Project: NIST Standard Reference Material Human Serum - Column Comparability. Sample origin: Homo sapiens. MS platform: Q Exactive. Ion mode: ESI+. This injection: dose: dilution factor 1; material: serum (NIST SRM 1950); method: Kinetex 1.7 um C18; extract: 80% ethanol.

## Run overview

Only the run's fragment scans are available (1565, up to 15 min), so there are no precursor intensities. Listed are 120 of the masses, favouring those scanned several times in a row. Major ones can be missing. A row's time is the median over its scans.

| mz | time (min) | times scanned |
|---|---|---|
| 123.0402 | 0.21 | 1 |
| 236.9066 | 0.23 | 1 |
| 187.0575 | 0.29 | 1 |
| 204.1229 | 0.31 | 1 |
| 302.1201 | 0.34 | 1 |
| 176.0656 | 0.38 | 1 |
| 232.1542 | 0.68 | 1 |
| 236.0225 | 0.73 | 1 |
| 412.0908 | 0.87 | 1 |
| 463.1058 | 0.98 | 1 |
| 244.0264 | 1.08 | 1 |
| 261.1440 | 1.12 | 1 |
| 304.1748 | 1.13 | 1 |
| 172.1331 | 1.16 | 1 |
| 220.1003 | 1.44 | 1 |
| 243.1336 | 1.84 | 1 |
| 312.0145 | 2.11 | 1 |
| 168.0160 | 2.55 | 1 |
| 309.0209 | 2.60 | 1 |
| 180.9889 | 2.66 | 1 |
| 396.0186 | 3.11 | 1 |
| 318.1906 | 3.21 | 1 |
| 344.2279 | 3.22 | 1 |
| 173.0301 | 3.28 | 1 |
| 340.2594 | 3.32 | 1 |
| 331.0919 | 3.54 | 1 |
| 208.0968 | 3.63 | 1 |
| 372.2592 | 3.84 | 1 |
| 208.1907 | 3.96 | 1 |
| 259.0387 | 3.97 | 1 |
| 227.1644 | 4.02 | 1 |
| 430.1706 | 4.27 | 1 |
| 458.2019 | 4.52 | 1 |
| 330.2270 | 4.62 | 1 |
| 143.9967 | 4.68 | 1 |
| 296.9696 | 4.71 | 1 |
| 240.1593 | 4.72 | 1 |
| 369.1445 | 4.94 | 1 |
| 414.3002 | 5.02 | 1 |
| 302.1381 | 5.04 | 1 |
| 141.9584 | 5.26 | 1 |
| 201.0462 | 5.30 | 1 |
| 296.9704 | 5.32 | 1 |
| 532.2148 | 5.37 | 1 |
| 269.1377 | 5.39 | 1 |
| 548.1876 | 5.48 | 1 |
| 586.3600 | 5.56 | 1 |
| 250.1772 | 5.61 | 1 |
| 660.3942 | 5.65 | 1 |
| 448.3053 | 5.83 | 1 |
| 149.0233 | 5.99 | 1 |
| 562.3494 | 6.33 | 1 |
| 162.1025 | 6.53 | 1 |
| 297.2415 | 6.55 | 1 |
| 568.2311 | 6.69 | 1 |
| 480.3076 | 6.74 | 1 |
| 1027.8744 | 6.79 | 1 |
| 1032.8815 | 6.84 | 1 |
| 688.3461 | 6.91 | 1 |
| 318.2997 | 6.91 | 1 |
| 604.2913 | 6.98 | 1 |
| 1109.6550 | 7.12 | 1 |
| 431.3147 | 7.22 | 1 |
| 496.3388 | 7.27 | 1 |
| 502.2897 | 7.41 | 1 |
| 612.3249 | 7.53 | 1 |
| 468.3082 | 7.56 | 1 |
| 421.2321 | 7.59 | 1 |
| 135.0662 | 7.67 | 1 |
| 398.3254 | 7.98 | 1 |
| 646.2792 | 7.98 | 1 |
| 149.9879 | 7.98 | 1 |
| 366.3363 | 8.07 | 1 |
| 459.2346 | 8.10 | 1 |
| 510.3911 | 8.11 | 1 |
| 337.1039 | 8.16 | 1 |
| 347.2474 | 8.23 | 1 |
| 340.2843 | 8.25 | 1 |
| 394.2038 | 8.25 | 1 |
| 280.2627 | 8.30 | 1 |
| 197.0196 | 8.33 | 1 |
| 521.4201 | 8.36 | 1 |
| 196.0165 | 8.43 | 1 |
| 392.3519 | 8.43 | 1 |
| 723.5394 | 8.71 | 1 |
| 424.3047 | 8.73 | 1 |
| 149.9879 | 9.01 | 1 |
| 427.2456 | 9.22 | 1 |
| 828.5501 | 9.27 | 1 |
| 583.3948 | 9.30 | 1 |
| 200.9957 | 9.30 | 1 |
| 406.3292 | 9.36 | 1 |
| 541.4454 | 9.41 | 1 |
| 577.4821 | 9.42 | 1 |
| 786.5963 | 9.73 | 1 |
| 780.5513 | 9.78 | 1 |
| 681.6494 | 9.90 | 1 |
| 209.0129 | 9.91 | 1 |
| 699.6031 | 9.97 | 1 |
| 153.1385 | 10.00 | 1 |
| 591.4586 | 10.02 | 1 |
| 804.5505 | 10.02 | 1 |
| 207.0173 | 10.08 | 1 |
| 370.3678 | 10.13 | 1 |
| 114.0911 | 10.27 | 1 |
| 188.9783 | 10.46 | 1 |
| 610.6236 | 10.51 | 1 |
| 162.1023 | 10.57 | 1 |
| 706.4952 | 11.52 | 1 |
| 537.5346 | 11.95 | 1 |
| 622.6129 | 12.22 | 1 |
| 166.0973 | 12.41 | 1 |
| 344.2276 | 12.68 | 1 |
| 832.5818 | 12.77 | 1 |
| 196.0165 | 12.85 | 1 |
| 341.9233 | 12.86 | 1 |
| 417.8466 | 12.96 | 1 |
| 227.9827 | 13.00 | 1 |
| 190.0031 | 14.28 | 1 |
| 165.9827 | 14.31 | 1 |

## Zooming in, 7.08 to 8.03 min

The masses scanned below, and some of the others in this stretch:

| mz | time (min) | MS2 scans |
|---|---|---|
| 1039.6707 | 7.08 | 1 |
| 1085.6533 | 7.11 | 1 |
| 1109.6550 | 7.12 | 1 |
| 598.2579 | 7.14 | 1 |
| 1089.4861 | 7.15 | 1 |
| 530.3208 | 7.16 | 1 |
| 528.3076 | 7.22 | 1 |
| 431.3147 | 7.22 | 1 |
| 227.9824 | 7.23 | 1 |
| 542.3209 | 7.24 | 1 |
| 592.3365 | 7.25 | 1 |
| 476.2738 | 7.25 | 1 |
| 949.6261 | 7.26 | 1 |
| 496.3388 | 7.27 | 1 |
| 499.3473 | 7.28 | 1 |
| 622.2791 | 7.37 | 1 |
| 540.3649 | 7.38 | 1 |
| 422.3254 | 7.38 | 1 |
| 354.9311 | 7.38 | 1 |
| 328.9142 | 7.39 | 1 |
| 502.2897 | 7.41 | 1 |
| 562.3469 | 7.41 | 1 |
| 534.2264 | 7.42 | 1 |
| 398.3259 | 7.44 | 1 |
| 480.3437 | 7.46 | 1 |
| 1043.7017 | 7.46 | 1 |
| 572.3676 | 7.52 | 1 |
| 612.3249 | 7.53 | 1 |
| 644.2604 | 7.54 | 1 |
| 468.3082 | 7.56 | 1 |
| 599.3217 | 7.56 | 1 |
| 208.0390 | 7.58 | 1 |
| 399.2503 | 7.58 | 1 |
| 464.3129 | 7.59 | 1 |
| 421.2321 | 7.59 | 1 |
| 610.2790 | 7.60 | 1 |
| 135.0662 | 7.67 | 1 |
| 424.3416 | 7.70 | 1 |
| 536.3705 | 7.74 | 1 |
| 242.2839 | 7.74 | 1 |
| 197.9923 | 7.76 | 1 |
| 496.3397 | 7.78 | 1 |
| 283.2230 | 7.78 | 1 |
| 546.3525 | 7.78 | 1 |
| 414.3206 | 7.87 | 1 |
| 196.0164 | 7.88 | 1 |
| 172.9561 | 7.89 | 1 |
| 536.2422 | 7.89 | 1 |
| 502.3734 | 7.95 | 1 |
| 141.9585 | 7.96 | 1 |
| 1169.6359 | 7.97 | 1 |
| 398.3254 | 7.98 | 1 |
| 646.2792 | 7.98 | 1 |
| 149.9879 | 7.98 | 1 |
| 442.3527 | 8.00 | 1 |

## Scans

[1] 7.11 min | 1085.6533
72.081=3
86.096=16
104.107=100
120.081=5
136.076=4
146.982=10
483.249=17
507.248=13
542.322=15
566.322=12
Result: Ion formula probably C54H100N2NaO14P2+. (p = 0.64)

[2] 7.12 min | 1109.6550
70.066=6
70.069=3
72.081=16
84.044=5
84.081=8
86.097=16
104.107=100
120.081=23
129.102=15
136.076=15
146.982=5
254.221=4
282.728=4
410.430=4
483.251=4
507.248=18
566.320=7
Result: Ion formula probably C56H100N2NaO14P2+. (p = 0.64)

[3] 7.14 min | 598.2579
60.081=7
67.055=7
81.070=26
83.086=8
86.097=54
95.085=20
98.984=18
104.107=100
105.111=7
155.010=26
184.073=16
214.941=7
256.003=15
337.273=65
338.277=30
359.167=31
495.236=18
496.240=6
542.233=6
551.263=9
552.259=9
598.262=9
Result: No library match. No formula scored well. Fragments with one fitting formula: 104.107 C5H14NO+, 95.085 C7H11+, 86.097 C5H12N+, 83.086 C6H11+, 81.070 C6H9+. Possible markers: 104.107 (choline).

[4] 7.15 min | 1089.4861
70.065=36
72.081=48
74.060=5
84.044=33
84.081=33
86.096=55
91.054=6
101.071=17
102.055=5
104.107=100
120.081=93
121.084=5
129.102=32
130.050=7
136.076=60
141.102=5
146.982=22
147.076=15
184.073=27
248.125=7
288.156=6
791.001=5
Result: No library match. No formula scored well. Fragments with one fitting formula: 136.076 C8H10NO+, 120.081 C8H10N+, 104.107 C5H14NO+, 86.096 C5H12N+, 72.081 C4H10N+. Possible markers: 136.076 (tyrosine immonium), 120.081 (phenylalanine immonium), 104.107 (choline).

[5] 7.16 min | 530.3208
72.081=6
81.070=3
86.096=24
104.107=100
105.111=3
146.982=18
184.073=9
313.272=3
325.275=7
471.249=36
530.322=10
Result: Tentatively the lipid LPC 17:1 (C25H50NO7P, [M+Na]+). (p = 0.66)

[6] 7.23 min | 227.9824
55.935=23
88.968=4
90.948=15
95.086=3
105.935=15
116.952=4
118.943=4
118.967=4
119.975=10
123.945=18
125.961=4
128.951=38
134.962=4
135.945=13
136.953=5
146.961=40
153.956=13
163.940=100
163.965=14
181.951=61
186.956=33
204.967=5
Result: Reads as inorganic or metal-containing ion. (p = 0.80)

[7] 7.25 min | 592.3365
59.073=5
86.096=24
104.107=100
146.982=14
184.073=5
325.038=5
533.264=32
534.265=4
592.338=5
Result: Likely the lipid LPC 22:5 (C30H52NO7P, [M+Na]+). (p = 0.89)

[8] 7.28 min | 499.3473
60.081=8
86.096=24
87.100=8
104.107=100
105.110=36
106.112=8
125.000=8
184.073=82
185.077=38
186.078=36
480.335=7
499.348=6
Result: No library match. No formula scored well. Fragments with one fitting formula: 104.107 C5H14NO+, 86.096 C5H12N+, 60.081 C3H10N+. Possible markers: 104.107 (choline).

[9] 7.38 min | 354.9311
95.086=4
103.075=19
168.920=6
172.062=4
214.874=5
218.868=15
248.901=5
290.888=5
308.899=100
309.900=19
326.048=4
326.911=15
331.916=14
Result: Reads as inorganic or metal-containing ion. (p = 0.80)

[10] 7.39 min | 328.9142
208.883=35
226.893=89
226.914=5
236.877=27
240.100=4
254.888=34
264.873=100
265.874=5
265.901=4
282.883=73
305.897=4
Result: Reads as inorganic or metal-containing ion. (p = 0.80)

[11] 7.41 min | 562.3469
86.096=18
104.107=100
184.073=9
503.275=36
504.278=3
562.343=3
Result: Tentatively the lipid LPC 18:0;O (C26H54NO8P, [M+Na]+). (p = 0.89)

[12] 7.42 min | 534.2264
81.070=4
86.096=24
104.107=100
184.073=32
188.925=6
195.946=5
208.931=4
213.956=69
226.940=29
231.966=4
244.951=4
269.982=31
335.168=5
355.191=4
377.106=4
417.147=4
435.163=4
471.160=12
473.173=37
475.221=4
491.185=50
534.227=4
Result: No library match. No formula scored well. Fragments with one fitting formula: 104.107 C5H14NO+, 86.096 C5H12N+. Possible markers: 104.107 (choline).

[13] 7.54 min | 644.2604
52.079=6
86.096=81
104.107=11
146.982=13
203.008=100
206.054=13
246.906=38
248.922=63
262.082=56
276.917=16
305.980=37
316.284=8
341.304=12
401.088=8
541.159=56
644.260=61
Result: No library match. No formula scored well. Fragments with one fitting formula: 104.107 C5H14NO+, 86.096 C5H12N+. Possible markers: 86.096 (leucine or isoleucine immonium).

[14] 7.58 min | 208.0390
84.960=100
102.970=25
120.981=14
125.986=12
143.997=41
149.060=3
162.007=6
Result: Likely calcium adduct ion: CaC7H10N3O2+. (p = 0.80)

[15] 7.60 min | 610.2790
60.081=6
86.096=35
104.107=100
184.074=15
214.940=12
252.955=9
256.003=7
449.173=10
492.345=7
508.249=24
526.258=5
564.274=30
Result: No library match. No formula scored well. Neutral losses: CH2O2 to 564.274. Fragments with one fitting formula: 104.107 C5H14NO+, 86.096 C5H12N+, 60.081 C3H10N+. Possible markers: 104.107 (choline).

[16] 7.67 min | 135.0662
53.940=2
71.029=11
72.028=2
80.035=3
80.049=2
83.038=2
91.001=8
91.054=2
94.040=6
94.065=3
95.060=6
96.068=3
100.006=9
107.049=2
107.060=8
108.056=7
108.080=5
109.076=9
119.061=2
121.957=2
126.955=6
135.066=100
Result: Ion formula probably C6H7N4+.

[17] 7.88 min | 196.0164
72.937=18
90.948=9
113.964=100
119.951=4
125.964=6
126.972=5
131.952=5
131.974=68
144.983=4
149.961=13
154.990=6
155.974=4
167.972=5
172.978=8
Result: Reads as inorganic or metal-containing ion. (p = 0.80)

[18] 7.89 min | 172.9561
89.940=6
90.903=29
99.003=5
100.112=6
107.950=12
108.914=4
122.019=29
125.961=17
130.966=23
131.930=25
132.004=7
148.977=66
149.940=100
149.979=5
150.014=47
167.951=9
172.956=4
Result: Reads as inorganic or metal-containing ion. (p = 0.80)

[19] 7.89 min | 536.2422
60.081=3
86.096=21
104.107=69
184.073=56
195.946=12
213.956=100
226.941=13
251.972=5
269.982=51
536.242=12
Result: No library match. No formula scored well. Fragments with one fitting formula: 104.107 C5H14NO+, 86.096 C5H12N+. Possible markers: 104.107 (choline).

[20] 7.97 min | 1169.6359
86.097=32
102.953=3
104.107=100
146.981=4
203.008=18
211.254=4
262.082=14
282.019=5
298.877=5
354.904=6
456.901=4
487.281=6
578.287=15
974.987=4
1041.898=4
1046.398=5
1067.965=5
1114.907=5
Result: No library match. No formula scored well. Fragments with one fitting formula: 104.107 C5H14NO+, 86.097 C5H12N+. Possible markers: 104.107 (choline), 86.097 (leucine or isoleucine immonium).

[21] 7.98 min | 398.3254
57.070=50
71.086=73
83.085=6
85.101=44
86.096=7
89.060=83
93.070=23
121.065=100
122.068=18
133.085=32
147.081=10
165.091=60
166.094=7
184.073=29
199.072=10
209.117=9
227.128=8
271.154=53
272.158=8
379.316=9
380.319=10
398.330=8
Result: Likely formula C23H40O4 ([M+NH4]+, ion C23H44NO4+). (p = 0.84) Class: Phenol ethers.

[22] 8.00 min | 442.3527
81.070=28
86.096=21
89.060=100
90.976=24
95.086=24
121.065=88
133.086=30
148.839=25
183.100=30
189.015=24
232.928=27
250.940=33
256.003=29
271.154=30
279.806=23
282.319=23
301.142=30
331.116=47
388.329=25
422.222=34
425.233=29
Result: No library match. No formula scored well. Fragments with one fitting formula: 133.086 C6H13O3+, 121.065 C8H9O+, 95.086 C7H11+, 89.060 C4H9O2+, 81.070 C6H9+. Possible markers: 133.086 (polyethylene glycol unit), 89.060 (polyethylene glycol unit).

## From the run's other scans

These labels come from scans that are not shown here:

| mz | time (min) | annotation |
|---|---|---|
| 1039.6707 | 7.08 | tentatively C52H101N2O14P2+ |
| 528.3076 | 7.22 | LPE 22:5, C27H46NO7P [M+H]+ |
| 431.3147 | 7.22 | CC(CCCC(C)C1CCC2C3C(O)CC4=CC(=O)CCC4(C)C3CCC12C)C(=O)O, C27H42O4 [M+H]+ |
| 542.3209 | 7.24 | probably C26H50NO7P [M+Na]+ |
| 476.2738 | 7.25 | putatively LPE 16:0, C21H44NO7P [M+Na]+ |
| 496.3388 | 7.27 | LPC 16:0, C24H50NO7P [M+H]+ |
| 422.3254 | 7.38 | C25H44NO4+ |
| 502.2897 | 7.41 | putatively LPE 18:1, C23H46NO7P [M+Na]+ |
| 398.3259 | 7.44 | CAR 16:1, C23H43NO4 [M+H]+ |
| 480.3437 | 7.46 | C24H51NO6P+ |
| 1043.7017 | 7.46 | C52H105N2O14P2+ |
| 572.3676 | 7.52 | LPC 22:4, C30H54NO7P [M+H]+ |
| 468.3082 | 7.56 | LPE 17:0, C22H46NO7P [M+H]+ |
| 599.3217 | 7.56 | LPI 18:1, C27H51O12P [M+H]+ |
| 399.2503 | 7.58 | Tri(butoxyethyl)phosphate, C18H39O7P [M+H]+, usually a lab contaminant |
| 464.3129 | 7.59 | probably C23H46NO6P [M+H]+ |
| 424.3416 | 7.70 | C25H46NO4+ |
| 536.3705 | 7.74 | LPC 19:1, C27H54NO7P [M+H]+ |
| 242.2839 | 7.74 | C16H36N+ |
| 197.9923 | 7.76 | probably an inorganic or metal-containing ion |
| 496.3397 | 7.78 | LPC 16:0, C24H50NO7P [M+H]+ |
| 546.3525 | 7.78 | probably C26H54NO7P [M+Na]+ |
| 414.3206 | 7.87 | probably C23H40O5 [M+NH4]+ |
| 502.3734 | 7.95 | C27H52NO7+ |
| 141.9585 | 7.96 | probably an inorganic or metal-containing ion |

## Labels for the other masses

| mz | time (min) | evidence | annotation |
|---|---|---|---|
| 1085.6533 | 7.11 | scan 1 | tentatively C54H100N2NaO14P2+ |
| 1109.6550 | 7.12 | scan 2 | tentatively C56H100N2NaO14P2+ |
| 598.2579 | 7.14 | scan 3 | unlabelled |
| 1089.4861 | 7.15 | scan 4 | unlabelled |
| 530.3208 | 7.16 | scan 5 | tentatively LPC 17:1, C25H50NO7P [M+Na]+, often an added standard |
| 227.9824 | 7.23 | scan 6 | probably an inorganic or metal-containing ion |
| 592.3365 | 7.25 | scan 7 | likely LPC 22:5, C30H52NO7P [M+Na]+ |
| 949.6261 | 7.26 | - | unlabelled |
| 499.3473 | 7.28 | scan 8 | unlabelled |
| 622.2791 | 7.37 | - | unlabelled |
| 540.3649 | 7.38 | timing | probably [M+H]+ of the molecule that gives 562.3469 (tentatively LPC 18:0;O) |
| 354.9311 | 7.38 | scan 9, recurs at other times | probably an inorganic or metal-containing ion (perhaps background, or a peak's tail) |
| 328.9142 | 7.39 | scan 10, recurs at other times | probably an inorganic or metal-containing ion (perhaps background, or a peak's tail) |
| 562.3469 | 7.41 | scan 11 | tentatively LPC 18:0;O, C26H54NO8P [M+Na]+ |
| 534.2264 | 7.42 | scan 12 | unlabelled |
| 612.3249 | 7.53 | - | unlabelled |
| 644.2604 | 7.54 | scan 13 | unlabelled |
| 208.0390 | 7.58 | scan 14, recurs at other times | probably a calcium adduct ion (perhaps background, or a peak's tail) |
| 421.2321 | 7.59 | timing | probably [M+Na]+ of the molecule that gives 399.2503 (Tri(butoxyethyl)phosphate), usually a lab contaminant |
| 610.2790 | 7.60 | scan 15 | unlabelled |
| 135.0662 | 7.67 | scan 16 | tentatively C6H7N4+ |
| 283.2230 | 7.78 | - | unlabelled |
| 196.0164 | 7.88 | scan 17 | probably an inorganic or metal-containing ion |
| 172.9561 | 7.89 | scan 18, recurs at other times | probably an inorganic or metal-containing ion (perhaps background, or a peak's tail) |
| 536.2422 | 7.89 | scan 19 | unlabelled |
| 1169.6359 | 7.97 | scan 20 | unlabelled |
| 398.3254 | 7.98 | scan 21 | probably C23H40O4 [M+NH4]+ |
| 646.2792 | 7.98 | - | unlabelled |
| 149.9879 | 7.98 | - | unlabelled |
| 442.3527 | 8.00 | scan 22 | unlabelled |

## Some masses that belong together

- At 7.41 min, 2 masses probably come from one molecule, tentatively LPC 18:0;O (C26H54NO8P): 562.3469 [M+Na]+ and 540.3649 [M+H]+.
- At 7.58 min, 2 masses probably come from one molecule, Tri(butoxyethyl)phosphate (C18H39O7P), usually a lab contaminant: 399.2503 [M+H]+ and 421.2321 [M+Na]+.